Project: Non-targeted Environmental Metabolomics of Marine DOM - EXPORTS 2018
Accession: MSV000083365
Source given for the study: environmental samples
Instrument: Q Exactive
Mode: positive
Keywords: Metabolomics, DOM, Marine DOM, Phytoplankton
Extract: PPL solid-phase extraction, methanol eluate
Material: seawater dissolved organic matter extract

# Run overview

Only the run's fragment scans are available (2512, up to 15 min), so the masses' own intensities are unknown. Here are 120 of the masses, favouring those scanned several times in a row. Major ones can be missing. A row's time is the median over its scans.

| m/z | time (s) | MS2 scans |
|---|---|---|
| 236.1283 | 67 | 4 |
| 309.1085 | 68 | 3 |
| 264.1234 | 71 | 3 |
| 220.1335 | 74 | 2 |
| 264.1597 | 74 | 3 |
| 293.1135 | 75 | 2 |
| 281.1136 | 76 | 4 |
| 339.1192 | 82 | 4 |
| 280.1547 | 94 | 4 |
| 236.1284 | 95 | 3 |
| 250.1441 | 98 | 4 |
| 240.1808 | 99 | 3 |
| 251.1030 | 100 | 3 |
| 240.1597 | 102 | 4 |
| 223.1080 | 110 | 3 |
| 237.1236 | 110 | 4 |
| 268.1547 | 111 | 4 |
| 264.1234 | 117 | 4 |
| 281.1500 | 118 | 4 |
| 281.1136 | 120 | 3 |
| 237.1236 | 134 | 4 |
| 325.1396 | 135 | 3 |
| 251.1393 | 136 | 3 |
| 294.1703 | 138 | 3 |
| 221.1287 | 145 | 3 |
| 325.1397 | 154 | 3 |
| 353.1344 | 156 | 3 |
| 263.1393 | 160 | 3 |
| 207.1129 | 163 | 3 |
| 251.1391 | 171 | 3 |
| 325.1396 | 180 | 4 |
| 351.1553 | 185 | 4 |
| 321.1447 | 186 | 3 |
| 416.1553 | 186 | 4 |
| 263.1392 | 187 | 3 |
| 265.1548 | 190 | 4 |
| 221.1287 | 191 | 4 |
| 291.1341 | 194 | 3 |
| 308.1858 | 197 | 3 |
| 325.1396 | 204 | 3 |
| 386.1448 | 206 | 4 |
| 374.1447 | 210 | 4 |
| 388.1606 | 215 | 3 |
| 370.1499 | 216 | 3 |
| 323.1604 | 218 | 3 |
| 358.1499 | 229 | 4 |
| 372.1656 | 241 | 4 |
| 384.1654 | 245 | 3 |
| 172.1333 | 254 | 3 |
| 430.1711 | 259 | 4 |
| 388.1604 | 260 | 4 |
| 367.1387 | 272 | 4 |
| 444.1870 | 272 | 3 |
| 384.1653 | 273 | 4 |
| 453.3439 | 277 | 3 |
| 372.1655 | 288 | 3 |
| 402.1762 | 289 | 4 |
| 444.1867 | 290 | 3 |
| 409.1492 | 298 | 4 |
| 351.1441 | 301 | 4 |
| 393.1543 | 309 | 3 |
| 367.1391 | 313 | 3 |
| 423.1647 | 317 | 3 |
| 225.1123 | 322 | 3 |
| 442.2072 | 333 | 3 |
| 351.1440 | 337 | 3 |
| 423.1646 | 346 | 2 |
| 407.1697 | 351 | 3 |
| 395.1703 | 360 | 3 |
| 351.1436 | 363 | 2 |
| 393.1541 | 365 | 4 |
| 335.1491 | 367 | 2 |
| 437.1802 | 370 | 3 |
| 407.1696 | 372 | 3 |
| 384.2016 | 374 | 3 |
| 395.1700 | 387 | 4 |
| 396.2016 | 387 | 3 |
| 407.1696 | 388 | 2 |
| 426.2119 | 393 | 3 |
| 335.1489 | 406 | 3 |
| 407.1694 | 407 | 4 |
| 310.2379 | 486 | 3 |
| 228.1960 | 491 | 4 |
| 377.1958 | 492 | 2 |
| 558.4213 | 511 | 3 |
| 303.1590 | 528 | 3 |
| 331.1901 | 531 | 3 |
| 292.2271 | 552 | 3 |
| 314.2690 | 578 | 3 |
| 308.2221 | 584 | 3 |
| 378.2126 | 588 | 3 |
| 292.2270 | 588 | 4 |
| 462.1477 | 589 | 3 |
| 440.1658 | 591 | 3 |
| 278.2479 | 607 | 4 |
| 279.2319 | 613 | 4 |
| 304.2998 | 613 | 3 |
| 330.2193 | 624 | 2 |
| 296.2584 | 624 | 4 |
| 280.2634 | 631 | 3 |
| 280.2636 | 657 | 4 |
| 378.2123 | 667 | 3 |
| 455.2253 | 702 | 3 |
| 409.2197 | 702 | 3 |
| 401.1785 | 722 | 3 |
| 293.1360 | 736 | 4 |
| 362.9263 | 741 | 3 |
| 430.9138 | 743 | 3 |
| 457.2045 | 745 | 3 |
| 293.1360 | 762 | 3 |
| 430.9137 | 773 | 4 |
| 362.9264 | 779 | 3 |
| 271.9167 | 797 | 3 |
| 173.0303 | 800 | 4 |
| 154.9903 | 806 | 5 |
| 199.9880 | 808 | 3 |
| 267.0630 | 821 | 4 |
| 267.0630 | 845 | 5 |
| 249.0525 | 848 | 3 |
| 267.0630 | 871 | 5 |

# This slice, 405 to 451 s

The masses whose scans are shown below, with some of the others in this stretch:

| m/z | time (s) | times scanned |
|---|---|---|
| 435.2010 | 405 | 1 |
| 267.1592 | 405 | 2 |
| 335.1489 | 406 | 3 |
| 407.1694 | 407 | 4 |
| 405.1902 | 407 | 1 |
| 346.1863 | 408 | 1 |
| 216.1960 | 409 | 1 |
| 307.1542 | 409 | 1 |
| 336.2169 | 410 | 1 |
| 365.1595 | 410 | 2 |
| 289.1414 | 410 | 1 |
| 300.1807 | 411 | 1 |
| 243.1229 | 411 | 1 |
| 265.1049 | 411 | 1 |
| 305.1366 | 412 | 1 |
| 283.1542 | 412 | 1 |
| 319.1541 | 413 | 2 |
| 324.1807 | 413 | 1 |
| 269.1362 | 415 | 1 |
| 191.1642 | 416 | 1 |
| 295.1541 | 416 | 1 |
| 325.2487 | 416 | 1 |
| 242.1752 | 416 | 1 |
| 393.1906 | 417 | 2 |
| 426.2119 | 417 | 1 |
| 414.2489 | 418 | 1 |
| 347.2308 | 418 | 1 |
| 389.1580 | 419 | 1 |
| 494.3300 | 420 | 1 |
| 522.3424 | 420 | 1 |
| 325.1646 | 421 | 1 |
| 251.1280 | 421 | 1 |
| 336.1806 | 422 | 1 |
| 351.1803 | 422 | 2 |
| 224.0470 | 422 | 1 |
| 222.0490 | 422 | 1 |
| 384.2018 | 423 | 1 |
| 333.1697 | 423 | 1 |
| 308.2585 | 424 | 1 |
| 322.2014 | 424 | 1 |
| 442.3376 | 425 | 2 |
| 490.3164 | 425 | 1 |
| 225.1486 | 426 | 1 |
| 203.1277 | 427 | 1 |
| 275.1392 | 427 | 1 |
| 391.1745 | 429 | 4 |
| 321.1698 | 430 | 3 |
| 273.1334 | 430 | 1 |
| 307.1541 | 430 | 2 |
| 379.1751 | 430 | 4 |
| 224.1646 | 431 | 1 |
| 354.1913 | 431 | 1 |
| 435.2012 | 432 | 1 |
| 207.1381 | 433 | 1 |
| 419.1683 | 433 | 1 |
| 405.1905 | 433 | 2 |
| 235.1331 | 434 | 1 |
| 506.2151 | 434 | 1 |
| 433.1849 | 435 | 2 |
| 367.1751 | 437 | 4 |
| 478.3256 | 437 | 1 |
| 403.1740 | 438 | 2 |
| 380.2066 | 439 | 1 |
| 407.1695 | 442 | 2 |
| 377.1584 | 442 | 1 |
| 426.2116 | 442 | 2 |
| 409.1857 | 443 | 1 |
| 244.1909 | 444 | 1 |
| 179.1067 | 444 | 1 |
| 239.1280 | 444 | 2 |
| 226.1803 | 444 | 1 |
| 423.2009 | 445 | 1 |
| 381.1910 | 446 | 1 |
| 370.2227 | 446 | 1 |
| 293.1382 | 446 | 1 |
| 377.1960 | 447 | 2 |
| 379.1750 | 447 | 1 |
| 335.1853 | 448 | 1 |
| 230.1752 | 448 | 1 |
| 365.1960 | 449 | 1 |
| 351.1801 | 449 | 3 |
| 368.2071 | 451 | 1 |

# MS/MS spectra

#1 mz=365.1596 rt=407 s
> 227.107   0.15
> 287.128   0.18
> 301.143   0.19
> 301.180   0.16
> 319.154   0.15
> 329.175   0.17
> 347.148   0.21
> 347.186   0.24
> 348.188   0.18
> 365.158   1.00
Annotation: Ion C19H25O7+, likely [M+H]+ of C19H24O7; structure open.
Fragment ions:
- 365.158 C19H25O7+ precursor
- 347.148 C19H23O6+ (loss of H2O)
- 319.154 C18H23O5+ (loss of CH2O2)
- 301.143 C18H21O4+ (loss of CH2O2 + H2O)
- 287.128 C17H19O4+ (loss of C2H6O3)
- 227.107 C15H15O2+

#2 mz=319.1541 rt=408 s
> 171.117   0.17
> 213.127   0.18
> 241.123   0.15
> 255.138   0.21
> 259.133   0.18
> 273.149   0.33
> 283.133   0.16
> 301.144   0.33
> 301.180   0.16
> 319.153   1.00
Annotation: The ion is C18H23O5+.
Fragment ions:
- 319.153 C18H23O5+ precursor
- 301.144 C18H21O4+ (loss of H2O)
- 283.133 C18H19O3+ (loss of 2 H2O)
- 273.149 C17H21O3+ (loss of CH2O2)
- 259.133 C16H19O3+ (loss of C2H4O2)
- 255.138 C17H19O2+ (loss of CH2O2 + H2O)
- 241.123 C16H17O2+ (loss of C2H6O3)
- 213.127 C15H17O+
- 171.117 C13H15+

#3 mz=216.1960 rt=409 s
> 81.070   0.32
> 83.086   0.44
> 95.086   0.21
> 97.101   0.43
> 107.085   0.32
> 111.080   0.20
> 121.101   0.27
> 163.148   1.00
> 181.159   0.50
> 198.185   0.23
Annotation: The ion is C12H26NO2+.
Fragment ions:
- 198.185 C12H24NO+ (loss of H2O)
- 181.159 C12H21O+ (loss of H2O + NH3)
- 163.148 C12H19+ (loss of 2 H2O + NH3)
- 121.101 C9H13+
- 111.080 C7H11O+
- 107.085 C8H11+
- 97.101 C7H13+
- 95.086 C7H11+
- 83.086 C6H11+
- 81.070 C6H9+

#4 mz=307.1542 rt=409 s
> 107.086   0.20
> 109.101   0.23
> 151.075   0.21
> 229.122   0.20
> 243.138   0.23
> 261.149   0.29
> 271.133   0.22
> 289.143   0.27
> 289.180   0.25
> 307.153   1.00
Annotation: Ion C17H23O5+, likely [M+H]+ of C17H22O5; structure open.
Candidates for C17H22O5 [M+H]+, with the chance of each:
- Tenulin, CC1CC2OC(=O)C3(C)C2C(OC3(C)O)C2(C)C(=O)C=CC12 0.09
- Arnicolide A, CC(=O)OC1C2C(CC(C)C3C=CC(=O)C31C)OC(=O)C2C 0.04
- other 0.87
Fragment ions:
- 307.153 C17H23O5+ precursor
- 289.143 C17H21O4+ (loss of H2O)
- 271.133 C17H19O3+ (loss of 2 H2O)
- 261.149 C16H21O3+ (loss of CH2O2)
- 243.138 C16H19O2+ (loss of CH2O2 + H2O)
- 229.122 C15H17O2+ (loss of C2H6O3)
- 151.075 C9H11O2+
- 109.101 C8H13+
- 107.086 C8H11+

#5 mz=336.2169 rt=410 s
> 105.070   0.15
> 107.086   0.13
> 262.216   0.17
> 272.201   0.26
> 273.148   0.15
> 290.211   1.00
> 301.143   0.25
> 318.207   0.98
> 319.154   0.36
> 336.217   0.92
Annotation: The ion is C19H30NO4+.
Fragment ions:
- 336.217 C19H30NO4+ precursor
- 318.207 C19H28NO3+ (loss of H2O)
- 290.211 C18H28NO2+ (loss of CH2O2)
- 273.148 C17H21O3+
- 272.201 C18H26NO+ (loss of CH2O2 + H2O)
- 262.216 C17H28NO+ (loss of C2H2O3)
- 107.086 C8H11+
- 105.070 C8H9+

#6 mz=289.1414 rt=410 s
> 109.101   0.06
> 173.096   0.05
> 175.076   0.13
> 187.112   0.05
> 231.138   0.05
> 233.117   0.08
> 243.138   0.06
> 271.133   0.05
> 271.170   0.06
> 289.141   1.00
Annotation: The ion is C15H22NaO4+. Another ion of the same compound would help confirm this.
Fragment ions:
- 289.141 C15H22NaO4+ precursor
- 233.117 C14H17O3+
- 231.138 C15H19O2+
- 187.112 C13H15O+
- 175.076 C11H11O2+
- 173.096 C12H13O+
- 109.101 C8H13+

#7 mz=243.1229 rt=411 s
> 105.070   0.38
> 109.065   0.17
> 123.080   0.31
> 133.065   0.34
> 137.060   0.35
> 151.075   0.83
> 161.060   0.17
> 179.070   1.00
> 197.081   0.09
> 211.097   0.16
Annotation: Ion C12H19O5+, likely [M+H]+ of C12H18O5; structure open.
Fragment ions:
- 211.097 C11H15O4+ (loss of CH4O)
- 197.081 C10H13O4+ (loss of C2H6O)
- 179.070 C10H11O3+
- 161.060 C10H9O2+
- 151.075 C9H11O2+ (loss of C3H8O3)
- 137.060 C8H9O2+
- 133.065 C9H9O+
- 109.065 C7H9O+
- 105.070 C8H9+

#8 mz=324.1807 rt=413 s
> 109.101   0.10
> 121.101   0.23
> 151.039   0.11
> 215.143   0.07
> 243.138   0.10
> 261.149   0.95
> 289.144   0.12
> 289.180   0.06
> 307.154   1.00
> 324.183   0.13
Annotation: Comes out with scan 4, and together they fit one molecule, C17H22O5, as [M+H]+ there and [M+NH4]+ here. That would make the ion C17H26NO5+.
Fragment ions:
- 324.183 C17H26NO5+ precursor
- 307.154 C17H23O5+ (loss of NH3)
- 289.144 C17H21O4+ (loss of H2O + NH3)
- 261.149 C16H21O3+ (loss of CH5NO2)
- 243.138 C16H19O2+
- 215.143 C15H19O+
- 151.039 C8H7O3+
- 121.101 C9H13+
- 109.101 C8H13+

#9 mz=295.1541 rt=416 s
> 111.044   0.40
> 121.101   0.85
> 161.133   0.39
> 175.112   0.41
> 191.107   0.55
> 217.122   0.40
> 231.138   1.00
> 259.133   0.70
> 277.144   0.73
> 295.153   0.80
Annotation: Ion C16H23O5+, likely [M+H]+ of C16H22O5; structure open.
Fragment ions:
- 295.153 C16H23O5+ precursor
- 277.144 C16H21O4+ (loss of H2O)
- 259.133 C16H19O3+ (loss of 2 H2O)
- 231.138 C15H19O2+ (loss of CH2O2 + H2O)
- 217.122 C14H17O2+ (loss of C2H6O3)
- 191.107 C12H15O2+
- 175.112 C12H15O+
- 161.133 C12H17+
- 121.101 C9H13+
- 111.044 C6H7O2+

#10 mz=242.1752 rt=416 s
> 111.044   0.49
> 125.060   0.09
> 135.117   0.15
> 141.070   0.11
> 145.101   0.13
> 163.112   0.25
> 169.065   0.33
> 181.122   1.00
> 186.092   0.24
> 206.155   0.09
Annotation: The ion is C13H24NO3+.
Fragment ions:
- 206.155 C13H20NO+ (loss of 2 H2O)
- 181.122 C11H17O2+ (loss of C2H7NO)
- 163.112 C11H15O+
- 145.101 C11H13+
- 135.117 C10H15+
- 125.060 C7H9O2+
- 111.044 C6H7O2+

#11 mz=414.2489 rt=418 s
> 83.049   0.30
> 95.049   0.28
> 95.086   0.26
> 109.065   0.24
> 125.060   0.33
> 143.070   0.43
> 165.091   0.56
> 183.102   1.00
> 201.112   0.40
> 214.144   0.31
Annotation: Ion C21H36NO7+, likely [M+H]+ of C21H35NO7; structure open.
Fragment ions:
- 214.144 C11H20NO3+
- 201.112 C10H17O4+
- 183.102 C10H15O3+
- 165.091 C10H13O2+
- 143.070 C7H11O3+
- 125.060 C7H9O2+
- 109.065 C7H9O+
- 95.086 C7H11+
- 95.049 C6H7O+
- 83.049 C5H7O+

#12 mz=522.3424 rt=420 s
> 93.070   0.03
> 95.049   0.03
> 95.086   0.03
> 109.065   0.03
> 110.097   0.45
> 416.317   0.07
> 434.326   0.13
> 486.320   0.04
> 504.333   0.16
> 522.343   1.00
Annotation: The ion is C29H48NO7+.
Fragment ions:
- 522.343 C29H48NO7+ precursor
- 504.333 C29H46NO6+ (loss of H2O)
- 486.320 C29H44NO5+ (loss of 2 H2O)
- 434.326 C26H44NO4+ (loss of C3H4O3)
- 416.317 C26H42NO3+
- 110.097 C7H12N+
- 109.065 C7H9O+
- 95.086 C7H11+
- 95.049 C6H7O+
- 93.070 C7H9+

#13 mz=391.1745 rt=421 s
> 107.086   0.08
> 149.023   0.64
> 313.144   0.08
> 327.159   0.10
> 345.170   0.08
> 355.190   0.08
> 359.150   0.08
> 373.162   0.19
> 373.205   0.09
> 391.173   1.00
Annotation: Ion C21H27O7+, likely [M+H]+ of C21H26O7; structure open.
Fragment ions:
- 391.173 C21H27O7+ precursor
- 359.150 C20H23O6+ (loss of CH4O)
- 345.170 C20H25O5+ (loss of CH2O2)
- 327.159 C20H23O4+ (loss of CH2O2 + H2O)
- 313.144 C19H21O4+ (loss of C2H6O3)
- 149.023 C8H5O3+
- 107.086 C8H11+

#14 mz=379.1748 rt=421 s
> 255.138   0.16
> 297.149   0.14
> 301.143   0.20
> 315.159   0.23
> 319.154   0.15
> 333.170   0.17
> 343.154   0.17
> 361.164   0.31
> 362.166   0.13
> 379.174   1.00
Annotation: Ion C20H27O7+, likely [M+H]+ of C20H26O7; structure open.
Fragment ions:
- 379.174 C20H27O7+ precursor
- 361.164 C20H25O6+ (loss of H2O)
- 343.154 C20H23O5+ (loss of 2 H2O)
- 333.170 C19H25O5+ (loss of CH2O2)
- 319.154 C18H23O5+ (loss of C2H4O2)
- 315.159 C19H23O4+ (loss of CH2O2 + H2O)
- 301.143 C18H21O4+ (loss of C2H6O3)
- 297.149 C19H21O3+
- 255.138 C17H19O2+

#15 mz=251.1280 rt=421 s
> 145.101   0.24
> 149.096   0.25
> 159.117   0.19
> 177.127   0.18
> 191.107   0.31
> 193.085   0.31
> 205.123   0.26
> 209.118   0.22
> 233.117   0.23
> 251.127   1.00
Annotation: The ion is C14H19O4+.
Fragment ions:
- 251.127 C14H19O4+ precursor
- 233.117 C14H17O3+ (loss of H2O)
- 209.118 C12H17O3+ (loss of C2H2O)
- 205.123 C13H17O2+ (loss of CH2O2)
- 191.107 C12H15O2+ (loss of C2H4O2)
- 177.127 C12H17O+ (loss of C2H2O3)
- 159.117 C12H15+ (loss of C2H4O4)
- 149.096 C10H13O+
- 145.101 C11H13+

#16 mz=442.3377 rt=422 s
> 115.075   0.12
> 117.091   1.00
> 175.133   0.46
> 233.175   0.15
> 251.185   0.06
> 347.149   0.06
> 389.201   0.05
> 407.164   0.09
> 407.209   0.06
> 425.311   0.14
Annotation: Likely PPG (7), CC(O)COC(C)COC(C)COC(C)COC(C)COC(C)COC(C)CO (C21H44O8, [M+NH4]+). Likely class: Organooxygen compounds.
Candidates for C21H44O8 [M+NH4]+, with the chance of each:
- PPG (7), CC(O)COC(C)COC(C)COC(C)COC(C)COC(C)COC(C)CO 0.72
- CC(O)COCC(C)OCC(C)OCC(C)OCC(C)OCC(C)OCC(C)O 0.04
- other 0.24
Fragment ions:
- 425.311 C21H45O8+ (loss of NH3)
- 251.185 C12H27O5+
- 233.175 C12H25O4+
- 175.133 C9H19O3+
- 117.091 C6H13O2+
- 115.075 C6H11O2+

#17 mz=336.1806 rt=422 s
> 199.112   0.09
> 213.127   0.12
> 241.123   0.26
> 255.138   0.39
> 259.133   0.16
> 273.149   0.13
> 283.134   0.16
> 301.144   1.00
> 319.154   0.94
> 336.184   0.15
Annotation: Ion C18H26NO5+, likely [M+NH4]+ of C18H22O5; structure open.
Fragment ions:
- 336.184 C18H26NO5+ precursor
- 319.154 C18H23O5+ (loss of NH3)
- 301.144 C18H21O4+ (loss of H2O + NH3)
- 283.134 C18H19O3+ (loss of 2 H2O + NH3)
- 273.149 C17H21O3+ (loss of CH5NO2)
- 259.133 C16H19O3+ (loss of C2H7NO2)
- 255.138 C17H19O2+
- 241.123 C16H17O2+
- 213.127 C15H17O+
- 199.112 C14H15O+

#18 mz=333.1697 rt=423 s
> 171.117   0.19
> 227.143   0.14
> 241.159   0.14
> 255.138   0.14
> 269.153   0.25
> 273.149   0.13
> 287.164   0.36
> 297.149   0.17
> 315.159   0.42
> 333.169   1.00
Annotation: The ion is C19H25O5+.
Fragment ions:
- 333.169 C19H25O5+ precursor
- 315.159 C19H23O4+ (loss of H2O)
- 297.149 C19H21O3+ (loss of 2 H2O)
- 287.164 C18H23O3+ (loss of CH2O2)
- 273.149 C17H21O3+ (loss of C2H4O2)
- 269.153 C18H21O2+ (loss of CH2O2 + H2O)
- 255.138 C17H19O2+ (loss of C2H6O3)
- 241.159 C17H21O+ (loss of C2H4O4)
- 227.143 C16H19O+
- 171.117 C13H15+

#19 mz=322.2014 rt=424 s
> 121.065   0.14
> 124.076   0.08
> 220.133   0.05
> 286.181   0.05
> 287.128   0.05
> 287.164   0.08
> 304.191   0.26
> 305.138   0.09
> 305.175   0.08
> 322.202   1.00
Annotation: The ion is C18H28NO4+.
Fragment ions:
- 322.202 C18H28NO4+ precursor
- 305.175 C18H25O4+ (loss of NH3)
- 304.191 C18H26NO3+ (loss of H2O)
- 287.164 C18H23O3+ (loss of H2O + NH3)
- 286.181 C18H24NO2+ (loss of 2 H2O)
- 220.133 C13H18NO2+
- 124.076 C7H10NO+
- 121.065 C8H9O+

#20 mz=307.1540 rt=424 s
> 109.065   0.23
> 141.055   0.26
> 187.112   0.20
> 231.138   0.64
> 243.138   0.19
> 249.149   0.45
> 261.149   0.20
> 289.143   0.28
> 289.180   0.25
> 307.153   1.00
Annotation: The ion is C17H23O5+.
Fragment ions:
- 307.153 C17H23O5+ precursor
- 289.143 C17H21O4+ (loss of H2O)
- 261.149 C16H21O3+ (loss of CH2O2)
- 249.149 C15H21O3+ (loss of C2H2O2)
- 243.138 C16H19O2+ (loss of CH2O2 + H2O)
- 231.138 C15H19O2+ (loss of C2H4O3)
- 187.112 C13H15O+
- 141.055 C7H9O3+
- 109.065 C7H9O+

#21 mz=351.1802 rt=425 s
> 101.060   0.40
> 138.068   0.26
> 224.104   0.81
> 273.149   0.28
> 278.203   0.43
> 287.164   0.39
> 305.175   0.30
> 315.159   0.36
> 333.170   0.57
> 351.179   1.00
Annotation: Ion C19H27O6+, likely [M+H]+ of C19H26O6; structure open.
Fragment ions:
- 351.179 C19H27O6+ precursor
- 333.170 C19H25O5+ (loss of H2O)
- 315.159 C19H23O4+ (loss of 2 H2O)
- 305.175 C18H25O4+ (loss of CH2O2)
- 287.164 C18H23O3+ (loss of CH2O2 + H2O)
- 273.149 C17H21O3+ (loss of C2H6O3)
- 224.104 C12H16O4+•
- 138.068 C8H10O2+•
- 101.060 C5H9O2+

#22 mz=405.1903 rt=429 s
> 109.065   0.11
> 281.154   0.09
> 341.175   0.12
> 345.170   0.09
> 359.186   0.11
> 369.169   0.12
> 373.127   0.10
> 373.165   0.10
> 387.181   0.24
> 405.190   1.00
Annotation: Ion C22H29O7+, likely [M+H]+ of C22H28O7; structure open.
Fragment ions:
- 405.190 C22H29O7+ precursor
- 387.181 C22H27O6+ (loss of H2O)
- 373.165 C21H25O6+ (loss of CH4O)
- 369.169 C22H25O5+ (loss of 2 H2O)
- 359.186 C21H27O5+ (loss of CH2O2)
- 345.170 C20H25O5+ (loss of C2H4O2)
- 341.175 C21H25O4+ (loss of CH2O2 + H2O)
- 281.154 C19H21O2+
- 109.065 C7H9O+

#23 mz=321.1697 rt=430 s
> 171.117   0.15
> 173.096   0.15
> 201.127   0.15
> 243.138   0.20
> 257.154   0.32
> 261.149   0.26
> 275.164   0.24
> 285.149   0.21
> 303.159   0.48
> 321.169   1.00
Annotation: The ion is C18H25O5+.
Fragment ions:
- 321.169 C18H25O5+ precursor
- 303.159 C18H23O4+ (loss of H2O)
- 285.149 C18H21O3+ (loss of 2 H2O)
- 275.164 C17H23O3+ (loss of CH2O2)
- 261.149 C16H21O3+ (loss of C2H4O2)
- 257.154 C17H21O2+ (loss of CH2O2 + H2O)
- 243.138 C16H19O2+ (loss of C2H6O3)
- 201.127 C14H17O+
- 173.096 C12H13O+
- 171.117 C13H15+

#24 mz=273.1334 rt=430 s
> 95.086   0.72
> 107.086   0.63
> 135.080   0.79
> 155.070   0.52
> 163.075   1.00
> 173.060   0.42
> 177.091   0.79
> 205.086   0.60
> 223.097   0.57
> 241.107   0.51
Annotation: Ion C13H21O6+, likely [M+H]+ of C13H20O6; structure open.
Fragment ions:
- 241.107 C12H17O5+ (loss of CH4O)
- 223.097 C12H15O4+
- 205.086 C12H13O3+
- 177.091 C11H13O2+
- 173.060 C11H9O2+
- 163.075 C10H11O2+
- 155.070 C8H11O3+
- 135.080 C9H11O+
- 107.086 C8H11+
- 95.086 C7H11+

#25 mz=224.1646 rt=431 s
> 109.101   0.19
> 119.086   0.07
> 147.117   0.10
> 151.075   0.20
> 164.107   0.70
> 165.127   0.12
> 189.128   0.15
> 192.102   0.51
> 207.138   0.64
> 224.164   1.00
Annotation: The ion is C13H22NO2+.
Fragment ions:
- 224.164 C13H22NO2+ precursor
- 207.138 C13H19O2+ (loss of NH3)
- 189.128 C13H17O+ (loss of H2O + NH3)
- 165.127 C11H17O+ (loss of C2H5NO)
- 164.107 C10H14NO+ (loss of C3H8O)
- 151.075 C9H11O2+ (loss of C4H11N)
- 147.117 C11H15+ (loss of C2H7NO2)
- 119.086 C9H11+
- 109.101 C8H13+

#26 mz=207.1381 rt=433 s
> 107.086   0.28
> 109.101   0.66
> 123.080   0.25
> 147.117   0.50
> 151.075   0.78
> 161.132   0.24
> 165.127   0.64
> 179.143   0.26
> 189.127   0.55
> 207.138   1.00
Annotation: The ion is C13H19O2+.
Fragment ions:
- 207.138 C13H19O2+ precursor
- 189.127 C13H17O+ (loss of H2O)
- 179.143 C12H19O+ (loss of CO)
- 165.127 C11H17O+ (loss of C2H2O)
- 161.132 C12H17+ (loss of CH2O2)
- 151.075 C9H11O2+ (loss of C4H8)
- 147.117 C11H15+ (loss of C2H4O2)
- 109.101 C8H13+ (loss of C5H6O2)
- 107.086 C8H11+

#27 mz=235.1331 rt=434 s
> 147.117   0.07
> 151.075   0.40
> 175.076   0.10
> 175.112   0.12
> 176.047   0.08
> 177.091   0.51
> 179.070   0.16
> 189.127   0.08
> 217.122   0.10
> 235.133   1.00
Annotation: The ion is C14H19O3+.
Fragment ions:
- 235.133 C14H19O3+ precursor
- 217.122 C14H17O2+ (loss of H2O)
- 189.127 C13H17O+ (loss of CH2O2)
- 179.070 C10H11O3+ (loss of C4H8)
- 177.091 C11H13O2+ (loss of C3H6O)
- 175.112 C12H15O+ (loss of C2H4O2)
- 175.076 C11H11O2+ (loss of C3H8O)
- 151.075 C9H11O2+ (loss of C5H8O)
- 147.117 C11H15+ (loss of C3H4O3)

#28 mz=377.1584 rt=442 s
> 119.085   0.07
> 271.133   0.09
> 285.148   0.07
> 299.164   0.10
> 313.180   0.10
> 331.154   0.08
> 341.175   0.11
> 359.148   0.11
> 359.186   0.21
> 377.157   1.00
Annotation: Mass differences fit H2O to 359.148, CH2O2 to 331.154. Fragments with one fitting formula: 119.085 C9H11+.

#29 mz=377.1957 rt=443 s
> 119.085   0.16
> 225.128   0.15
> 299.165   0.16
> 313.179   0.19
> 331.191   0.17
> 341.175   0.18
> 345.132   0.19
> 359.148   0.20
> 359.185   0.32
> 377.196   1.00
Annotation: Ion C21H29O6+, likely [M+H]+ of C21H28O6; structure open.
Fragment ions:
- 377.196 C21H29O6+ precursor
- 359.185 C21H27O5+ (loss of H2O)
- 341.175 C21H25O4+ (loss of 2 H2O)
- 331.191 C20H27O4+ (loss of CH2O2)
- 299.165 C19H23O3+ (loss of C2H6O3)
- 225.128 C16H17O+
- 119.085 C9H11+

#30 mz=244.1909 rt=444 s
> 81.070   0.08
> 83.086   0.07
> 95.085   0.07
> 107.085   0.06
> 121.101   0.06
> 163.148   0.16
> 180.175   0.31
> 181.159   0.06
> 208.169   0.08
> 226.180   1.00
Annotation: Ion C13H26NO3+, likely [M+H]+ of C13H25NO3; structure open. Likely class: Fatty Acyls.
Candidates for C13H25NO3 [M+H]+, with the chance of each:
- 13-amino-13-oxotridecanoic acid, NC(=O)CCCCCCCCCCCC(=O)O (in silico) 0.21
- other 0.79
Fragment ions:
- 226.180 C13H24NO2+ (loss of H2O)
- 208.169 C13H22NO+ (loss of 2 H2O)
- 181.159 C12H21O+ (loss of CH5NO2)
- 180.175 C12H22N+ (loss of CH2O2 + H2O)
- 163.148 C12H19+
- 121.101 C9H13+
- 107.085 C8H11+
- 95.085 C7H11+
- 83.086 C6H11+
- 81.070 C6H9+

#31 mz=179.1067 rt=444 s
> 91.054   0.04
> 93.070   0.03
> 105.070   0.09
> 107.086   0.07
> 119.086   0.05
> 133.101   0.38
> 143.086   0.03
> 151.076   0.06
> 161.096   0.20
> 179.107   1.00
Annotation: The ion is C11H15O2+.
Fragment ions:
- 179.107 C11H15O2+ precursor
- 161.096 C11H13O+ (loss of H2O)
- 151.076 C9H11O2+ (loss of C2H4)
- 143.086 C11H11+ (loss of 2 H2O)
- 133.101 C10H13+ (loss of CH2O2)
- 119.086 C9H11+ (loss of C2H4O2)
- 107.086 C8H11+ (loss of C3H4O2)
- 105.070 C8H9+ (loss of C3H6O2)
- 93.070 C7H9+ (loss of C4H6O2)
- 91.054 C7H7+ (loss of C4H8O2)

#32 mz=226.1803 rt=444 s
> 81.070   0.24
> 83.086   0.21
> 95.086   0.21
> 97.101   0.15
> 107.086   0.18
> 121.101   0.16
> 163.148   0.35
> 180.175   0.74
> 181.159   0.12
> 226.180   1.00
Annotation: Elutes with scan 30, and the two masses fit one molecule, C13H25NO3, as [M+H]+ there and [M+H-H2O]+ here. That would make the ion C13H24NO2+.
Fragment ions:
- 226.180 C13H24NO2+ precursor
- 181.159 C12H21O+ (loss of CH3NO)
- 180.175 C12H22N+ (loss of CH2O2)
- 163.148 C12H19+ (loss of CH5NO2)
- 121.101 C9H13+
- 107.086 C8H11+
- 97.101 C7H13+
- 95.086 C7H11+
- 83.086 C6H11+
- 81.070 C6H9+

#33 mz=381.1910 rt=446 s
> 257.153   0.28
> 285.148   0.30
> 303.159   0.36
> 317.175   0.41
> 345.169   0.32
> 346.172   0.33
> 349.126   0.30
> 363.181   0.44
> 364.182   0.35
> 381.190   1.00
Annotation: Tentative composition C20H29O7+.
Fragment ions:
- 381.190 C20H29O7+ precursor
- 363.181 C20H27O6+ (loss of H2O)
- 345.169 C20H25O5+ (loss of 2 H2O)
- 317.175 C19H25O4+ (loss of CH2O2 + H2O)
- 303.159 C18H23O4+ (loss of C2H6O3)
- 285.148 C18H21O3+
- 257.153 C17H21O2+

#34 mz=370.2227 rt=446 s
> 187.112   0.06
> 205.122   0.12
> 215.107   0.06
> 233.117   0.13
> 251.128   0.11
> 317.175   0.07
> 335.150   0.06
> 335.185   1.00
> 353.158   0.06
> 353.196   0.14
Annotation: Ion C19H32NO6+, likely [M+NH4]+ of C19H28O6; structure open.
Fragment ions:
- 353.196 C19H29O6+ (loss of NH3)
- 335.185 C19H27O5+ (loss of H2O + NH3)
- 317.175 C19H25O4+ (loss of 2 H2O + NH3)
- 251.128 C14H19O4+
- 205.122 C13H17O2+
- 187.112 C13H15O+

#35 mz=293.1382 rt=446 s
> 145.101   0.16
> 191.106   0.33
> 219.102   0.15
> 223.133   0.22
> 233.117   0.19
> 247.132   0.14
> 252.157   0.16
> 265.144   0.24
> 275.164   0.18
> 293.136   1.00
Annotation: Mass differences fit CO to 265.144, CH2O2 to 247.132, C2H4O2 to 233.117. Fragments with one fitting formula: 145.101 C11H13+.

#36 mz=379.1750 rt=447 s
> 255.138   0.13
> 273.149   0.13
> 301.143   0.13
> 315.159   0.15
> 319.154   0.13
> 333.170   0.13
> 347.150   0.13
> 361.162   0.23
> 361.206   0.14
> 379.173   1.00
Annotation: Ion C20H27O7+, likely [M+H]+ of C20H26O7; structure open.
Fragment ions:
- 379.173 C20H27O7+ precursor
- 347.150 C19H23O6+ (loss of CH4O)
- 333.170 C19H25O5+ (loss of CH2O2)
- 319.154 C18H23O5+ (loss of C2H4O2)
- 315.159 C19H23O4+ (loss of CH2O2 + H2O)
- 301.143 C18H21O4+ (loss of C2H6O3)
- 273.149 C17H21O3+
- 255.138 C17H19O2+

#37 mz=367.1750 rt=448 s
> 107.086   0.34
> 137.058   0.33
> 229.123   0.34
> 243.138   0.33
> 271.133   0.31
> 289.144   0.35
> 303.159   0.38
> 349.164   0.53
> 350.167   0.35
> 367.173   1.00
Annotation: Ion C19H27O7+, likely [M+H]+ of C19H26O7; structure open.
Fragment ions:
- 367.173 C19H27O7+ precursor
- 349.164 C19H25O6+ (loss of H2O)
- 303.159 C18H23O4+ (loss of CH2O2 + H2O)
- 289.144 C17H21O4+ (loss of C2H6O3)
- 271.133 C17H19O3+
- 243.138 C16H19O2+
- 229.123 C15H17O2+
- 107.086 C8H11+

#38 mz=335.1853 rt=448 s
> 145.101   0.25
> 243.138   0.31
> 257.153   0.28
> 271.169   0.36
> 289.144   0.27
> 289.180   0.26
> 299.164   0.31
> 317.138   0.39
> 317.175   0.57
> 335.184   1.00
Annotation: The ion is C19H27O5+.
Fragment ions:
- 335.184 C19H27O5+ precursor
- 317.175 C19H25O4+ (loss of H2O)
- 299.164 C19H23O3+ (loss of 2 H2O)
- 289.180 C18H25O3+ (loss of CH2O2)
- 289.144 C17H21O4+ (loss of C2H6O)
- 271.169 C18H23O2+ (loss of CH2O2 + H2O)
- 257.153 C17H21O2+ (loss of C2H6O3)
- 243.138 C16H19O2+ (loss of C3H8O3)
- 145.101 C11H13+

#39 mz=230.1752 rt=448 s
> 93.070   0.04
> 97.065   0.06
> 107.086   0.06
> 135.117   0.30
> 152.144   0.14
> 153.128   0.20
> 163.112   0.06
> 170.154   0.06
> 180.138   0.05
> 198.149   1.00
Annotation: Ion C12H24NO3+, likely [M+H]+ of C12H23NO3; structure open. Likely class: Fatty Acyls.
Fragment ions:
- 198.149 C11H20NO2+ (loss of CH4O)
- 180.138 C11H18NO+
- 170.154 C10H20NO+ (loss of C2H4O2)
- 163.112 C11H15O+
- 153.128 C10H17O+ (loss of C2H7NO2)
- 152.144 C10H18N+ (loss of C2H6O3)
- 135.117 C10H15+
- 107.086 C8H11+
- 97.065 C6H9O+
- 93.070 C7H9+

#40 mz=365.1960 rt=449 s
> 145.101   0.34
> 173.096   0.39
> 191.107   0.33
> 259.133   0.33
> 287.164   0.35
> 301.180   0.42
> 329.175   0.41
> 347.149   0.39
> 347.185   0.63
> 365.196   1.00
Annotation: Ion C20H29O6+, likely [M+H]+ of C20H28O6; structure open.
Fragment ions:
- 365.196 C20H29O6+ precursor
- 347.185 C20H27O5+ (loss of H2O)
- 329.175 C20H25O4+ (loss of 2 H2O)
- 301.180 C19H25O3+ (loss of CH2O2 + H2O)
- 287.164 C18H23O3+ (loss of C2H6O3)
- 259.133 C16H19O3+
- 191.107 C12H15O2+
- 173.096 C12H13O+
- 145.101 C11H13+

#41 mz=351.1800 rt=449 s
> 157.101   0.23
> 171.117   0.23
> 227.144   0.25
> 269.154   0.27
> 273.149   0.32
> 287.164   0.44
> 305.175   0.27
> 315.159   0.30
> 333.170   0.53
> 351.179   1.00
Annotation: The ion is C19H27O6+.
Fragment ions:
- 351.179 C19H27O6+ precursor
- 333.170 C19H25O5+ (loss of H2O)
- 315.159 C19H23O4+ (loss of 2 H2O)
- 305.175 C18H25O4+ (loss of CH2O2)
- 287.164 C18H23O3+ (loss of CH2O2 + H2O)
- 273.149 C17H21O3+ (loss of C2H6O3)
- 269.154 C18H21O2+
- 227.144 C16H19O+
- 171.117 C13H15+
- 157.101 C12H13+

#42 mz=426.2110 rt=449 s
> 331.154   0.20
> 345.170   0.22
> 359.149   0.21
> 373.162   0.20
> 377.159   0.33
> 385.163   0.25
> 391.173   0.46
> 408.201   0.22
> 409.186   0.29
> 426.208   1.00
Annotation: Mass differences fit NH3 to 409.186, H2O to 408.201, H2O + NH3 to 391.173.

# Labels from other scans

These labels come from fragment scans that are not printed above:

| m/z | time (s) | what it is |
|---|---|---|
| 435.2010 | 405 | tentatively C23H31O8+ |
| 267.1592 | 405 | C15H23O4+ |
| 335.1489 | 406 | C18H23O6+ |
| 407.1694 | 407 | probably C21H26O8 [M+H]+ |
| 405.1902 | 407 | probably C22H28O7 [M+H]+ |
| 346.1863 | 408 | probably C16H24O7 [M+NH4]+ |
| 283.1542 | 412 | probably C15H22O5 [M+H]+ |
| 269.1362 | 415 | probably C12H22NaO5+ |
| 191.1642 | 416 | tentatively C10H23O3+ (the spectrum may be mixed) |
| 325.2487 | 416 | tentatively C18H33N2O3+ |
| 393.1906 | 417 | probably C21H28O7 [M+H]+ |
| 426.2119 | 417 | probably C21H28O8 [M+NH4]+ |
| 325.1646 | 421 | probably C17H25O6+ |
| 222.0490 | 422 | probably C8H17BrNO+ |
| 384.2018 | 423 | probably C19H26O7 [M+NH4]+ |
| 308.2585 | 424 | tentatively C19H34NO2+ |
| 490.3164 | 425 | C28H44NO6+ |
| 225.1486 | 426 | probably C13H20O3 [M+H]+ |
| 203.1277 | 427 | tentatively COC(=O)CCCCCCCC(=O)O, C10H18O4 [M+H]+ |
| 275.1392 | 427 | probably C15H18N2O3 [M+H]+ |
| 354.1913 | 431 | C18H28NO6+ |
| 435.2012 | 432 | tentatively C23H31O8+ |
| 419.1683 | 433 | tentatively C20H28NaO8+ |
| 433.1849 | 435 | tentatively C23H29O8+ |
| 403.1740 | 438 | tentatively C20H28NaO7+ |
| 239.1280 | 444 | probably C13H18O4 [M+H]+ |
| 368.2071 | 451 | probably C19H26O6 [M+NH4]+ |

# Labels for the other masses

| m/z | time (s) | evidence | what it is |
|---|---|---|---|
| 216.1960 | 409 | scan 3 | C12H26NO2+ |
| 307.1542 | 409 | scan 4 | probably C17H22O5 [M+H]+ |
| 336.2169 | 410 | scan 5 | C19H30NO4+ |
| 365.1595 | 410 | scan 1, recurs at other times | probably C19H24O7 [M+H]+ (perhaps background, or a peak's tail) |
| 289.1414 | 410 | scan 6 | probably C15H22NaO4+ |
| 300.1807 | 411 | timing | probably [M+NH4]+ of the molecule that gives 283.1542 (C15H22O5) |
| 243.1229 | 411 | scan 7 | probably C12H18O5 [M+H]+ |
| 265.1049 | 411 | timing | probably [M+Na]+ of the molecule that gives 243.1229 (C12H18O5) |
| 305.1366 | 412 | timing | probably [M+Na]+ of the molecule that gives 283.1542 (C15H22O5) |
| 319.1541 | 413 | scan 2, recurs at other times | C18H23O5+ (perhaps background, or a peak's tail) |
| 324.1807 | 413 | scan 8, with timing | probably [M+NH4]+ of the molecule that gives 307.1542 (C17H22O5) |
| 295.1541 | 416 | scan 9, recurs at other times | probably C16H22O5 [M+H]+ (perhaps background, or a peak's tail) |
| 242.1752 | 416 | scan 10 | C13H24NO3+ |
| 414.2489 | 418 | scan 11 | probably C21H35NO7 [M+H]+ |
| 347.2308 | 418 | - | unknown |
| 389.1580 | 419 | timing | probably [M+Na]+ of the molecule that gives 384.2018 (C19H26O7) |
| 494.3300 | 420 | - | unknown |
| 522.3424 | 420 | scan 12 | C29H48NO7+ |
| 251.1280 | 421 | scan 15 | C14H19O4+ |
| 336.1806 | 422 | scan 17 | probably C18H22O5 [M+NH4]+ |
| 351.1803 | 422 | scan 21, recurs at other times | probably C19H26O6 [M+H]+ (perhaps background, or a peak's tail) |
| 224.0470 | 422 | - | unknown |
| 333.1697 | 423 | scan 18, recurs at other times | C19H25O5+ (perhaps background, or a peak's tail) |
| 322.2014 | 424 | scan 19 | C18H28NO4+ |
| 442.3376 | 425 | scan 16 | likely PPG (7), C21H44O8 [M+NH4]+, usually a lab contaminant |
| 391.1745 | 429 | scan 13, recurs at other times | probably C21H26O7 [M+H]+ (perhaps background, or a peak's tail) |
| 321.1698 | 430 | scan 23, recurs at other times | C18H25O5+ (perhaps background, or a peak's tail) |
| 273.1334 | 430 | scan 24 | probably C13H20O6 [M+H]+ |
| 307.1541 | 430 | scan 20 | C17H23O5+ |
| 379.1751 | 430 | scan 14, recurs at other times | probably C20H26O7 [M+H]+ (perhaps background, or a peak's tail) |
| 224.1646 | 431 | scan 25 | C13H22NO2+ |
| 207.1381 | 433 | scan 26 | C13H19O2+ |
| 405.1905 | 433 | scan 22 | probably C22H28O7 [M+H]+ |
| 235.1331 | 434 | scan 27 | C14H19O3+ |
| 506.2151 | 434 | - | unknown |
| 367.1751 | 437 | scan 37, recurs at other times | probably C19H26O7 [M+H]+ (perhaps background, or a peak's tail) |
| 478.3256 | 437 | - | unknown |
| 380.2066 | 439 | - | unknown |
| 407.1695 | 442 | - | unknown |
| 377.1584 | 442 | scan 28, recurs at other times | unknown (perhaps background, or a peak's tail) |
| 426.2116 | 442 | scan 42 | unknown |
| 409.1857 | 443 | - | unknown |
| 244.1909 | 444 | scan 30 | probably C13H25NO3 [M+H]+ |
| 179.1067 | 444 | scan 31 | C11H15O2+ |
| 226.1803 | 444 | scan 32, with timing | probably [M+H-H2O]+ of the molecule that gives 244.1909 (C13H25NO3) |
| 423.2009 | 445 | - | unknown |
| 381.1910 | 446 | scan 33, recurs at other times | tentatively C20H29O7+ (perhaps background, or a peak's tail) |
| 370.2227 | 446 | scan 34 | probably C19H28O6 [M+NH4]+ |
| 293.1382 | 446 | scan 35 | unknown |
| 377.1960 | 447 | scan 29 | probably C21H28O6 [M+H]+ |
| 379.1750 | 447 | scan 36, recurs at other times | probably C20H26O7 [M+H]+ (perhaps background, or a peak's tail) |
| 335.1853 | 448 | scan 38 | C19H27O5+ |
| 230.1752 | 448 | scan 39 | probably C12H23NO3 [M+H]+ |
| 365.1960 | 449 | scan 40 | probably C20H28O6 [M+H]+ |
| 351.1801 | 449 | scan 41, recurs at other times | C19H27O6+ (perhaps background, or a peak's tail) |

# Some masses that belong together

- At 409 s, 2 masses probably come from one molecule, C17H22O5: 307.1542 [M+H]+ and 324.1807 [M+NH4]+.
- At 411 s, 2 masses probably come from one molecule, C12H18O5: 243.1229 [M+H]+ and 265.1049 [M+Na]+.
- At 412 s, 3 masses probably come from one molecule, C15H22O5: 283.1542 [M+H]+, 305.1366 [M+Na]+ and 300.1807 [M+NH4]+.
- At 423 s, 2 masses probably come from one molecule, C19H26O7: 384.2018 [M+NH4]+ and 389.1580 [M+Na]+.
- At 444 s, 2 masses probably come from one molecule, C13H25NO3: 244.1909 [M+H]+ and 226.1803 [M+H-H2O]+.